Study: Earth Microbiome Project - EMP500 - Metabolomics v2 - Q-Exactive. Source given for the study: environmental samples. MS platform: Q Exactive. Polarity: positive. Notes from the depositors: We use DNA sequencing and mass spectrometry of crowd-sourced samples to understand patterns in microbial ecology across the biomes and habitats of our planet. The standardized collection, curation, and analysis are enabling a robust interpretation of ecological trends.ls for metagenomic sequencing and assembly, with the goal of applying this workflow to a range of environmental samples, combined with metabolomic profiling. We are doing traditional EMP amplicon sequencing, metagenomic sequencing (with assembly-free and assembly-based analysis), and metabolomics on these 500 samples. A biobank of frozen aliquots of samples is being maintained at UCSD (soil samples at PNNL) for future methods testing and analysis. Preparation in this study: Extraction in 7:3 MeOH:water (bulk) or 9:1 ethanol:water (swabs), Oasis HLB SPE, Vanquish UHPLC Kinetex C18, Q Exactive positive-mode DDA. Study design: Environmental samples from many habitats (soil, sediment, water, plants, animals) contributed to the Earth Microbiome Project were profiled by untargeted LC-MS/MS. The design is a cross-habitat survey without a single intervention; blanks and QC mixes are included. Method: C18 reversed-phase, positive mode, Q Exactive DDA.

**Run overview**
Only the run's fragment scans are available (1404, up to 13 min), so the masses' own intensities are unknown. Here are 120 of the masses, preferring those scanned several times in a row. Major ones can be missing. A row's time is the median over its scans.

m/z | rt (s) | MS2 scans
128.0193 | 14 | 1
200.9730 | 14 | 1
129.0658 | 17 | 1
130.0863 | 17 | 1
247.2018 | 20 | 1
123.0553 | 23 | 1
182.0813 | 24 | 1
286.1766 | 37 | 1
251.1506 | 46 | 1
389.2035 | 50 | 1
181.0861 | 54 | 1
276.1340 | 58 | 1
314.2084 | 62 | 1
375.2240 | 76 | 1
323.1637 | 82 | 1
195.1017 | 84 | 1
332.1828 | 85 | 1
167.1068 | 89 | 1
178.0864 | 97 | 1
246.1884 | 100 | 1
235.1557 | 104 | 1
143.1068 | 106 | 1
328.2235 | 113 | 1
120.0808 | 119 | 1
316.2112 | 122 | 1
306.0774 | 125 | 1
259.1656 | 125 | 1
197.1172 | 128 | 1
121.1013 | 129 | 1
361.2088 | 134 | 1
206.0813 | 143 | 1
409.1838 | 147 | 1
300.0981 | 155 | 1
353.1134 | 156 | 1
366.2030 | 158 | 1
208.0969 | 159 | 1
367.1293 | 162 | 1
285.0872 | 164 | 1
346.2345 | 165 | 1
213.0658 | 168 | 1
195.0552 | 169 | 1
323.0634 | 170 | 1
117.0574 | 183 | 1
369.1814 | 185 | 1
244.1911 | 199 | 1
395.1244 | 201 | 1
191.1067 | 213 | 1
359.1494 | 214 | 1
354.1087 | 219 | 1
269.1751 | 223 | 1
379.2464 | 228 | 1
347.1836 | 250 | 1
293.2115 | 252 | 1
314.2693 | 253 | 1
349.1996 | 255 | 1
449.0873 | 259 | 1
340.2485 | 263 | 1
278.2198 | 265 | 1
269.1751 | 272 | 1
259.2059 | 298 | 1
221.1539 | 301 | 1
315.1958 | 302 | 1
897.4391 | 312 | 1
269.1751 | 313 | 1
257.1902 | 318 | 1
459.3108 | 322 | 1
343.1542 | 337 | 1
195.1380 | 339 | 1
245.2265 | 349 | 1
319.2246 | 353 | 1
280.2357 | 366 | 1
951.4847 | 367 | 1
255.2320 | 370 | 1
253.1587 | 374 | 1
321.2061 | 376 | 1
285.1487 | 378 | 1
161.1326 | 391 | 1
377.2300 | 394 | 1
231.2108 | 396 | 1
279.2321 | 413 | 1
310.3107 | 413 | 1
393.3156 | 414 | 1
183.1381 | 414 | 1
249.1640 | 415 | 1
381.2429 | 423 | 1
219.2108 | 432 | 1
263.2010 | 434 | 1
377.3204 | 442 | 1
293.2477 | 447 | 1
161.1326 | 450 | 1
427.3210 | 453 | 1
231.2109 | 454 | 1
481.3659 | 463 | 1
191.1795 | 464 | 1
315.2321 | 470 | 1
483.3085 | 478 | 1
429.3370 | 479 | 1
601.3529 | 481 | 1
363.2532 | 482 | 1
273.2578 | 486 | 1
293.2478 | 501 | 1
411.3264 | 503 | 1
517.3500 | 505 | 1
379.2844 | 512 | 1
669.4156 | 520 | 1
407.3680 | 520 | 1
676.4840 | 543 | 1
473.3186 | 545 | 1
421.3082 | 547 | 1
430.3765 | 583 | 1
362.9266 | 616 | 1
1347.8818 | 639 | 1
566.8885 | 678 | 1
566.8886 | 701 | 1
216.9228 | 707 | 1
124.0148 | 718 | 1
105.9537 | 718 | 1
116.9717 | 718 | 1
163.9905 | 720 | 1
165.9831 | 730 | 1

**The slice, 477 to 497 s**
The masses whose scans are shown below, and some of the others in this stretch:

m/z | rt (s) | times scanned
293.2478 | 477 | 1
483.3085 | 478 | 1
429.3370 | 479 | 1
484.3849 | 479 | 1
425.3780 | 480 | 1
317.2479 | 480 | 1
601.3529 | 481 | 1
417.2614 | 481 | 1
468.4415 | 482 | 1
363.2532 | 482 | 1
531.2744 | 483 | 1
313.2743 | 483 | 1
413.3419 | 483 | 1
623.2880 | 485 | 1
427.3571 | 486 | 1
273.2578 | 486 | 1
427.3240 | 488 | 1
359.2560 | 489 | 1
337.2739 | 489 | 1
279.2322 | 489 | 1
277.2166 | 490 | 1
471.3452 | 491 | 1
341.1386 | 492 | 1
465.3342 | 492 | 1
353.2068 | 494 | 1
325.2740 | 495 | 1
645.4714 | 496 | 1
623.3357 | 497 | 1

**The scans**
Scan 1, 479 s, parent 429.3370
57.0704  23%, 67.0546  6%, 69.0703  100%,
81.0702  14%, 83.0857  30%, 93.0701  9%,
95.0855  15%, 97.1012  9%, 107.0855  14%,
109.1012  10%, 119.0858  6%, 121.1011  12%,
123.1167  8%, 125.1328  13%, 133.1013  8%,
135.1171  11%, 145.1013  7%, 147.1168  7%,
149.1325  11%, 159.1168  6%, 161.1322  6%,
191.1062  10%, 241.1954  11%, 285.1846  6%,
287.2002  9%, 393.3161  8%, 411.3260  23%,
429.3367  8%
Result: Formula C28H44O3, ion [M+H]+. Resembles Ergosterol peroxide (CC(C)C(C)C=CC(C)C1CCC2C1(C)CCC1C23C=CC2(CC(O)CCC12C)OO3) but not peak for peak; possibly an isomer. Compound class: Steroids and steroid derivatives.
Peak assignments:
429.3367 C28H45O3+ (precursor)
411.3260 C28H43O2+ (H2O lost)
393.3161 C28H41O+ (2 H2O lost)
287.2002 C19H27O2+ (C9H18O lost)
285.1846 C19H25O2+ (C9H20O lost)
241.1954 C18H25+ (C10H20O3 lost)
161.1322 C12H17+
159.1168 C12H15+
149.1325 C11H17+
147.1168 C11H15+
145.1013 C11H13+
135.1171 C10H15+
125.1328 C9H17+
123.1167 C9H15+
119.0858 C9H11+
109.1012 C8H13+
107.0855 C8H11+
97.1012 C7H13+
95.0855 C7H11+
93.0701 C7H9+
83.0857 C6H11+
81.0702 C6H9+
69.0703 C5H9+
67.0546 C5H7+
57.0704 C4H9+

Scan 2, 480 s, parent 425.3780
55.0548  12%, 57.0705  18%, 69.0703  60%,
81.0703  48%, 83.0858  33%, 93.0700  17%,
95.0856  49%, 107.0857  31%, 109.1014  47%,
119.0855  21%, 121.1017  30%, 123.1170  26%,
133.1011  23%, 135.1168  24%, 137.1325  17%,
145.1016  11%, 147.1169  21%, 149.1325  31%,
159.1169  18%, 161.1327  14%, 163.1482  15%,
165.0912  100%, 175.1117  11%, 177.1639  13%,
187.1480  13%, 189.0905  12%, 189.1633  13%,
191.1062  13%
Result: The ion is C30H49O+. Confidence 1.00.
Peak assignments:
189.1633 C14H21+
187.1480 C14H19+
177.1639 C13H21+
175.1117 C12H15O+
163.1482 C12H19+
161.1327 C12H17+
159.1169 C12H15+
149.1325 C11H17+
147.1169 C11H15+
145.1016 C11H13+
137.1325 C10H17+
135.1168 C10H15+
123.1170 C9H15+
119.0855 C9H11+
109.1014 C8H13+
107.0857 C8H11+
95.0856 C7H11+
93.0700 C7H9+
83.0858 C6H11+
81.0703 C6H9+
69.0703 C5H9+
57.0705 C4H9+
55.0548 C4H7+

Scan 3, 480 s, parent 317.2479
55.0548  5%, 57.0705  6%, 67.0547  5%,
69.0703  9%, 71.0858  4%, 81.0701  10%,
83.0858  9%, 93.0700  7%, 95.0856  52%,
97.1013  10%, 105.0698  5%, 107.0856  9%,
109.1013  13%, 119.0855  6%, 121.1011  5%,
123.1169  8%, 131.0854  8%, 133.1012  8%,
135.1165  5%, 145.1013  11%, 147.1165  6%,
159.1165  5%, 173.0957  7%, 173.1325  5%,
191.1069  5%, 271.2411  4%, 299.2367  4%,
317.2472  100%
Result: The ion is C21H33O2+. Confidence 0.99.
Peak assignments:
317.2472 C21H33O2+ (precursor)
299.2367 C21H31O+ (H2O lost)
191.1069 C12H15O2+ (C9H18 lost)
173.1325 C13H17+ (C8H16O2 lost)
173.0957 C12H13O+ (C9H20O lost)
159.1165 C12H15+ (C9H18O2 lost)
147.1165 C11H15+ (C10H18O2 lost)
145.1013 C11H13+ (C10H20O2 lost)
135.1165 C10H15+ (C11H18O2 lost)
131.0854 C10H11+ (C11H22O2 lost)
123.1169 C9H15+ (C12H18O2 lost)
119.0855 C9H11+ (C12H22O2 lost)
109.1013 C8H13+
107.0856 C8H11+
105.0698 C8H9+
97.1013 C7H13+
95.0856 C7H11+
93.0700 C7H9+
83.0858 C6H11+
81.0701 C6H9+
71.0858 C5H11+
69.0703 C5H9+
67.0547 C5H7+
57.0705 C4H9+
55.0548 C4H7+
Ranked candidates for C21H34O3 [M+H-H2O]+:
CC(C)C(C)CCC(C)C1CCC2C3=CC(=O)OC3(O)CCC21C: 0.10
not listed: 0.90

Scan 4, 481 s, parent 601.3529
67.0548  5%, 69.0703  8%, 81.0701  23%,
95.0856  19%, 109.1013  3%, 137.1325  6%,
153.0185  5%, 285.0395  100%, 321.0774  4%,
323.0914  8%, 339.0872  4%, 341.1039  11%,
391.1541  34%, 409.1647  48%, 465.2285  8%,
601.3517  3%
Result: Likely formula C38H48O6 ([M+H]+, ion C38H49O6+). Confidence 0.81.
Peak assignments:
601.3517 C38H49O6+ (precursor)
465.2285 C28H33O6+ (C10H16 lost)
409.1647 C24H25O6+ (C14H24 lost)
391.1541 C24H23O5+
323.0914 C19H15O5+
285.0395 C15H9O6+
153.0185 C7H5O4+
137.1325 C10H17+
95.0856 C7H11+
81.0701 C6H9+
69.0703 C5H9+
67.0548 C5H7+

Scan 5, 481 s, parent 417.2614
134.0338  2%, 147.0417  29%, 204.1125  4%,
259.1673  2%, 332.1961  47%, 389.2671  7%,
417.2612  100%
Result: Best ion formula, uncertain: C23H38NaO5+. This ion alone may not settle the call. Confidence 0.67.
Peak assignments:
417.2612 C23H38NaO5+ (precursor)
389.2671 C22H38NaO4+ (CO lost)
332.1961 C18H29NaO4+•
259.1673 C15H24NaO2+ (C8H14O3 lost)
147.0417 C7H8NaO2+

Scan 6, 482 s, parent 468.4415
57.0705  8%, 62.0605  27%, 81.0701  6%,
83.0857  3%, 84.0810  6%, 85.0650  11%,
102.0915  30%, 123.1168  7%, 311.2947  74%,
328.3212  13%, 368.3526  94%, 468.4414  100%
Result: Likely CCCCCCCCCCCCCCCCCC(=O)OCCN1C(C)(C)CC(O)CC1(C)C or a close isomer (C29H57NO3, [M+H]+). Confidence 0.72. Likely class: Fatty Acyls.
Peak assignments:
468.4414 C29H58NO3+ (precursor)
368.3526 C23H46NO2+ (C6H12O lost)
328.3212 C20H42NO2+ (C9H16O lost)
311.2947 C20H39O2+ (C9H19NO lost)
123.1168 C9H15+
102.0915 C5H12NO+
85.0650 C5H9O+
84.0810 C5H10N+
81.0701 C6H9+
62.0605 C2H8NO+
57.0705 C4H9+

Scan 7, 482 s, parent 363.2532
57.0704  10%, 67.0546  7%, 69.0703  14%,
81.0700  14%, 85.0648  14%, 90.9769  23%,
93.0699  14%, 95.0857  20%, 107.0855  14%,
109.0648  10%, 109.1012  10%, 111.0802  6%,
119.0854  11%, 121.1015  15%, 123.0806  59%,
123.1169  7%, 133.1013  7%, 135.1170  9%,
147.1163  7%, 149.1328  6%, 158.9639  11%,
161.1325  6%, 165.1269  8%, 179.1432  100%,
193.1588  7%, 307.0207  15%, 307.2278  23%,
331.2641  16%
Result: The ion is C22H35O4+. Confidence 0.96.
Peak assignments:
307.2278 C19H31O3+ (C3H4O lost)
193.1588 C13H21O+ (C9H14O3 lost)
179.1432 C12H19O+ (C10H16O3 lost)
165.1269 C11H17O+ (C11H18O3 lost)
161.1325 C12H17+
149.1328 C11H17+
147.1163 C11H15+
135.1170 C10H15+
123.1169 C9H15+
123.0806 C8H11O+
119.0854 C9H11+
111.0802 C7H11O+
109.1012 C8H13+
109.0648 C7H9O+
107.0855 C8H11+
95.0857 C7H11+
93.0699 C7H9+
85.0648 C5H9O+
81.0700 C6H9+
69.0703 C5H9+
67.0546 C5H7+
57.0704 C4H9+

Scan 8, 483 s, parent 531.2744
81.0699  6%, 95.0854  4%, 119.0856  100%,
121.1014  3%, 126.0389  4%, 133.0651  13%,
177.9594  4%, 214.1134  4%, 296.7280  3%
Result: Formula candidates: C25H43N2O8S+ 0.15. Small ions: 119.0856 C9H11+, 81.0699 C6H9+.

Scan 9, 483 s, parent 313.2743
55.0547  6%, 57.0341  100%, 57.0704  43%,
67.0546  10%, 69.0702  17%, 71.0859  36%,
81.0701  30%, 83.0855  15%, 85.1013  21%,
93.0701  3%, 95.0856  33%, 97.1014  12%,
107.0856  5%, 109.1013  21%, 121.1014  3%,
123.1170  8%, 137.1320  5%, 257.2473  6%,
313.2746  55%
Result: [M+H-H2O]+ of MG 16:0, C19H38O4. Confidence 0.91.
Peak assignments:
313.2746 C19H37O3+ (precursor)
257.2473 C16H33O2+ (C3H4O lost)
137.1320 C10H17+ (C9H20O3 lost)
123.1170 C9H15+ (C10H22O3 lost)
109.1013 C8H13+
107.0856 C8H11+
97.1014 C7H13+
95.0856 C7H11+
85.1013 C6H13+
83.0855 C6H11+
81.0701 C6H9+
71.0859 C5H11+
69.0702 C5H9+
67.0546 C5H7+
57.0704 C4H9+
57.0341 C3H5O+
55.0547 C4H7+

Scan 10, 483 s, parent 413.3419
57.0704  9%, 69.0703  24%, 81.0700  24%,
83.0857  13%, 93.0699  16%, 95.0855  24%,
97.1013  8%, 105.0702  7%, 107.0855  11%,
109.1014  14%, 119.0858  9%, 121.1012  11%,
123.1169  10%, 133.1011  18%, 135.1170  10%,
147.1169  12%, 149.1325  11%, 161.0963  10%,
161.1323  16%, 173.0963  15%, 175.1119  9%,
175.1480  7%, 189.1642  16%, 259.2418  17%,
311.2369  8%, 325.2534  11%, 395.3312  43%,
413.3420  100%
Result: The ion is C28H45O2+. Confidence 1.00. Likely class: Steroids and steroid derivatives.
Peak assignments:
413.3420 C28H45O2+ (precursor)
395.3312 C28H43O+ (H2O lost)
325.2534 C23H33O+ (C5H12O lost)
311.2369 C22H31O+ (C6H14O lost)
259.2418 C19H31+ (C9H14O2 lost)
189.1642 C14H21+
175.1480 C13H19+
175.1119 C12H15O+
173.0963 C12H13O+
161.1323 C12H17+
161.0963 C11H13O+
149.1325 C11H17+
147.1169 C11H15+
135.1170 C10H15+
123.1169 C9H15+
119.0858 C9H11+
109.1014 C8H13+
107.0855 C8H11+
105.0702 C8H9+
97.1013 C7H13+
95.0855 C7H11+
93.0699 C7H9+
83.0857 C6H11+
81.0700 C6H9+
69.0703 C5H9+
57.0704 C4H9+

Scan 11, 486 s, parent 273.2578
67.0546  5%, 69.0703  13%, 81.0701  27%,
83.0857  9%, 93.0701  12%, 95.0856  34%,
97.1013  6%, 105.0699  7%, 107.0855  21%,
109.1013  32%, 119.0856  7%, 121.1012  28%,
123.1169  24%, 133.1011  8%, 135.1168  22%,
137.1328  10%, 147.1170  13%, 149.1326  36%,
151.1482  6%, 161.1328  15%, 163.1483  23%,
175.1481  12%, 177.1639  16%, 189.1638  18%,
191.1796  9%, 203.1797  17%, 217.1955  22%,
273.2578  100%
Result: The ion is C20H33+. Confidence 1.00.
Peak assignments:
273.2578 C20H33+ (precursor)
217.1955 C16H25+ (C4H8 lost)
203.1797 C15H23+ (C5H10 lost)
191.1796 C14H23+ (C6H10 lost)
189.1638 C14H21+ (C6H12 lost)
177.1639 C13H21+ (C7H12 lost)
175.1481 C13H19+ (C7H14 lost)
163.1483 C12H19+ (C8H14 lost)
161.1328 C12H17+ (C8H16 lost)
151.1482 C11H19+ (C9H14 lost)
149.1326 C11H17+ (C9H16 lost)
147.1170 C11H15+ (C9H18 lost)
137.1328 C10H17+ (C10H16 lost)
135.1168 C10H15+ (C10H18 lost)
123.1169 C9H15+ (C11H18 lost)
119.0856 C9H11+ (C11H22 lost)
109.1013 C8H13+ (C12H20 lost)
107.0855 C8H11+ (C12H22 lost)
105.0699 C8H9+ (C12H24 lost)
97.1013 C7H13+ (C13H20 lost)
95.0856 C7H11+ (C13H22 lost)
93.0701 C7H9+ (C13H24 lost)
83.0857 C6H11+ (C14H22 lost)
81.0701 C6H9+ (C14H24 lost)
69.0703 C5H9+
67.0546 C5H7+

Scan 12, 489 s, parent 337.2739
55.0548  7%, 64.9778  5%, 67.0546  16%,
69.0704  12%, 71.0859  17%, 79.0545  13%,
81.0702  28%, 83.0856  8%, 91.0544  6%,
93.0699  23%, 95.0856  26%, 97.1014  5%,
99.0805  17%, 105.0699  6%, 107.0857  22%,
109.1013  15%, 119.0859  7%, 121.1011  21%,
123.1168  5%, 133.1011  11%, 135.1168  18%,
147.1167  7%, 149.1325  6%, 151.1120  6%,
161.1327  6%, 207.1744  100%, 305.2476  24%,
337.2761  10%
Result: The ion is C21H37O3+. Confidence 0.99.
Peak assignments:
337.2761 C21H37O3+ (precursor)
305.2476 C20H33O2+ (CH4O lost)
207.1744 C14H23O+ (C7H14O2 lost)
161.1327 C12H17+ (C9H20O3 lost)
151.1120 C10H15O+ (C11H22O2 lost)
149.1325 C11H17+ (C10H20O3 lost)
147.1167 C11H15+ (C10H22O3 lost)
135.1168 C10H15+
123.1168 C9H15+
119.0859 C9H11+
109.1013 C8H13+
107.0857 C8H11+
105.0699 C8H9+
99.0805 C6H11O+
97.1014 C7H13+
95.0856 C7H11+
93.0699 C7H9+
91.0544 C7H7+
83.0856 C6H11+
81.0702 C6H9+
79.0545 C6H7+
71.0859 C5H11+
69.0704 C5H9+
67.0546 C5H7+
55.0548 C4H7+

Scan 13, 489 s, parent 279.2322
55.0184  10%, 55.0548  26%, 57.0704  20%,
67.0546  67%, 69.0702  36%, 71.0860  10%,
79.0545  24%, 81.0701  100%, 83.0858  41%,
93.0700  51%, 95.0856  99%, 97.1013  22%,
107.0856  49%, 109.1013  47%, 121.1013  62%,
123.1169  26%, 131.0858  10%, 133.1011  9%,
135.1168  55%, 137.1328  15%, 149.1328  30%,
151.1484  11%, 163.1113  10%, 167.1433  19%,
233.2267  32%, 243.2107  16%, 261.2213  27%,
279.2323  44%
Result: The ion is C18H31O2+. Confidence 1.00. Likely class: Fatty Acyls.
Peak assignments:
279.2323 C18H31O2+ (precursor)
261.2213 C18H29O+ (H2O lost)
243.2107 C18H27+ (2 H2O lost)
233.2267 C17H29+ (CH2O2 lost)
167.1433 C11H19O+ (C7H12O lost)
163.1113 C11H15O+ (C7H16O lost)
151.1484 C11H19+ (C7H12O2 lost)
149.1328 C11H17+ (C7H14O2 lost)
137.1328 C10H17+ (C8H14O2 lost)
135.1168 C10H15+ (C8H16O2 lost)
131.0858 C10H11+
123.1169 C9H15+ (C9H16O2 lost)
109.1013 C8H13+ (C10H18O2 lost)
107.0856 C8H11+ (C10H20O2 lost)
97.1013 C7H13+ (C11H18O2 lost)
95.0856 C7H11+ (C11H20O2 lost)
93.0700 C7H9+ (C11H22O2 lost)
83.0858 C6H11+ (C12H20O2 lost)
81.0701 C6H9+ (C12H22O2 lost)
79.0545 C6H7+
71.0860 C5H11+
69.0702 C5H9+
67.0546 C5H7+
57.0704 C4H9+
55.0548 C4H7+
55.0184 C3H3O+

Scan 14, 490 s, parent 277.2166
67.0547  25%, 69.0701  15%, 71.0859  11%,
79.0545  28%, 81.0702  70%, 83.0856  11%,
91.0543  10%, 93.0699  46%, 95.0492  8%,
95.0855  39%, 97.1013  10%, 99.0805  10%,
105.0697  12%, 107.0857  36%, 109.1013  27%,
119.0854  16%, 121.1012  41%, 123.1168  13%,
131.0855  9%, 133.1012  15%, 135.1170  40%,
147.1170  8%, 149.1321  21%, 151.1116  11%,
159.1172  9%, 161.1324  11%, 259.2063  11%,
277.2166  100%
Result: The ion is C18H29O2+. Confidence 1.00.
Peak assignments:
277.2166 C18H29O2+ (precursor)
259.2063 C18H27O+ (H2O lost)
161.1324 C12H17+ (C6H12O2 lost)
159.1172 C12H15+ (C6H14O2 lost)
151.1116 C10H15O+ (C8H14O lost)
149.1321 C11H17+ (C7H12O2 lost)
147.1170 C11H15+ (C7H14O2 lost)
135.1170 C10H15+ (C8H14O2 lost)
131.0855 C10H11+ (C8H18O2 lost)
123.1168 C9H15+ (C9H14O2 lost)
119.0854 C9H11+ (C9H18O2 lost)
109.1013 C8H13+ (C10H16O2 lost)
107.0857 C8H11+ (C10H18O2 lost)
105.0697 C8H9+ (C10H20O2 lost)
99.0805 C6H11O+ (C12H18O lost)
97.1013 C7H13+ (C11H16O2 lost)
95.0855 C7H11+ (C11H18O2 lost)
95.0492 C6H7O+ (C12H22O lost)
93.0699 C7H9+ (C11H20O2 lost)
91.0543 C7H7+ (C11H22O2 lost)
83.0856 C6H11+ (C12H18O2 lost)
81.0702 C6H9+ (C12H20O2 lost)
79.0545 C6H7+ (C12H22O2 lost)
71.0859 C5H11+
69.0701 C5H9+
67.0547 C5H7+

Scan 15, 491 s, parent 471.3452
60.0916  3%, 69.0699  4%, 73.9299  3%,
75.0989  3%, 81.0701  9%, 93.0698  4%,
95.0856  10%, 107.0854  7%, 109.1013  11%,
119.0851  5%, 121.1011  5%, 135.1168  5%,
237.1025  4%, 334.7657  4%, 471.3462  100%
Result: Best ion formula, uncertain: C28H48NaO4+. This ion alone may not settle the call. Confidence 0.69.
Peak assignments:
471.3462 C28H48NaO4+ (precursor)
135.1168 C10H15+
119.0851 C9H11+
109.1013 C8H13+
107.0854 C8H11+
95.0856 C7H11+
93.0698 C7H9+
81.0701 C6H9+
69.0699 C5H9+

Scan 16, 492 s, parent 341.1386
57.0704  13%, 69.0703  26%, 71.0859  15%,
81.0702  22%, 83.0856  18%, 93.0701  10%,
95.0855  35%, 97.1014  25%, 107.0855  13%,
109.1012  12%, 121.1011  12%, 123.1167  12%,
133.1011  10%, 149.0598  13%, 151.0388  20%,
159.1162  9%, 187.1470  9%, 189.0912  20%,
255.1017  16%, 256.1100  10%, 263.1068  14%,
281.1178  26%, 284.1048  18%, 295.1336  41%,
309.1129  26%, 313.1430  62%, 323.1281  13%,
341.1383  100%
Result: The ion is C20H21O5+. Confidence 0.99.
Peak assignments:
341.1383 C20H21O5+ (precursor)
323.1281 C20H19O4+ (H2O lost)
313.1430 C19H21O4+ (CO lost)
309.1129 C19H17O4+ (CH4O lost)
295.1336 C19H19O3+ (CH2O2 lost)
284.1048 C17H16O4+•
281.1178 C18H17O3+ (C2H4O2 lost)
263.1068 C18H15O2+ (C2H6O3 lost)
256.1100 C16H16O3+•
255.1017 C16H15O3+ (C4H6O2 lost)
189.0912 C12H13O2+ (C8H8O3 lost)
159.1162 C12H15+ (C8H6O5 lost)
151.0388 C8H7O3+ (C12H14O2 lost)
149.0598 C9H9O2+ (C11H12O3 lost)
123.1167 C9H15+
109.1012 C8H13+
107.0855 C8H11+
97.1014 C7H13+
95.0855 C7H11+
93.0701 C7H9+
83.0856 C6H11+
81.0702 C6H9+
71.0859 C5H11+
69.0703 C5H9+
57.0704 C4H9+

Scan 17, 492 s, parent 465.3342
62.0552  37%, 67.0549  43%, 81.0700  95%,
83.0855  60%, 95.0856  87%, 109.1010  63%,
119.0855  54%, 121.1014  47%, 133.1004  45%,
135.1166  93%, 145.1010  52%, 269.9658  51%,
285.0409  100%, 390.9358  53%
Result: Best ion formula, uncertain: C29H46NaO3+. This ion alone may not settle the call. Confidence 0.89.
Peak assignments:
145.1010 C11H13+
135.1166 C10H15+
119.0855 C9H11+
109.1010 C8H13+
95.0856 C7H11+
83.0855 C6H11+
81.0700 C6H9+
67.0549 C5H7+

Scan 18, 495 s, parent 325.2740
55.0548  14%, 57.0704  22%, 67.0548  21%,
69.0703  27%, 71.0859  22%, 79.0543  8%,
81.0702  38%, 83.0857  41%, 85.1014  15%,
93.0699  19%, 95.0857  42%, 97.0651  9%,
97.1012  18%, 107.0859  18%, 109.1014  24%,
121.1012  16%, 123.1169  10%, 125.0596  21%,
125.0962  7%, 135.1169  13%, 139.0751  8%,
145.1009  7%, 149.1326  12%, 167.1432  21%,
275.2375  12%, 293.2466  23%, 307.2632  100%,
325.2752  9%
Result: Level 3: related to FA 16:1, with +C4H6O (+70.0419 Da). (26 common, 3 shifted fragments) So [M+H]+ of C20H36O3. The link is tentative.
Peak assignments:
325.2752 C20H37O3+ (precursor)
307.2632 C20H35O2+ (H2O lost)
167.1432 C11H19O+ (C9H18O2 lost)
149.1326 C11H17+ (C9H20O3 lost)
135.1169 C10H15+ (C10H22O3 lost)
125.0962 C8H13O+
123.1169 C9H15+
109.1014 C8H13+
107.0859 C8H11+
97.1012 C7H13+
97.0651 C6H9O+
95.0857 C7H11+
93.0699 C7H9+
85.1014 C6H13+
83.0857 C6H11+
81.0702 C6H9+
79.0543 C6H7+
71.0859 C5H11+
69.0703 C5H9+
67.0548 C5H7+
57.0704 C4H9+
55.0548 C4H7+

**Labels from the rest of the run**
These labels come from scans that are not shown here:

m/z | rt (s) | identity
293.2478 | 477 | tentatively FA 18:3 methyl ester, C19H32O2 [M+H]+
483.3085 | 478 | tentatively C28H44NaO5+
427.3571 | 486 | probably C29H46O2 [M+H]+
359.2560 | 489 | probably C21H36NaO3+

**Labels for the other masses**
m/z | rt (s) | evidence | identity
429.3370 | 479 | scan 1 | tentatively Ergosterol peroxide or an isomer, C28H44O3 [M+H]+
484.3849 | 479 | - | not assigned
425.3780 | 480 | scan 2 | C30H49O+
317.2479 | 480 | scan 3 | C21H33O2+
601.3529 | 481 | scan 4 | probably C38H48O6 [M+H]+
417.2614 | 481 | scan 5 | tentatively C23H38NaO5+
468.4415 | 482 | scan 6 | likely CCCCCCCCCCCCCCCCCC(=O)OCCN1C(C)(C)CC(O)CC1(C)C or an isomer, C29H57NO3 [M+H]+, usually a lab contaminant
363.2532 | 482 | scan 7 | C22H35O4+
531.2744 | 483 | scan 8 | not assigned
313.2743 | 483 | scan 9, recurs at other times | MG 16:0, C19H38O4 [M+H-H2O]+ (perhaps background, or a peak's tail)
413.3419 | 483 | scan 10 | C28H45O2+
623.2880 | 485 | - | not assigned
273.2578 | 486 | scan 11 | C20H33+
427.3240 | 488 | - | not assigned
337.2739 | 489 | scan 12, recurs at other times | C21H37O3+ (perhaps background, or a peak's tail)
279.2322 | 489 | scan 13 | C18H31O2+
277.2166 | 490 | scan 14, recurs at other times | C18H29O2+ (perhaps background, or a peak's tail)
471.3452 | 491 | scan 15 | tentatively C28H48NaO4+
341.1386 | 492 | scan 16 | C20H21O5+
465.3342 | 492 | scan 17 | tentatively C29H46NaO3+
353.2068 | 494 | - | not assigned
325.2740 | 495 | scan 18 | probably C20H36O3 [M+H]+
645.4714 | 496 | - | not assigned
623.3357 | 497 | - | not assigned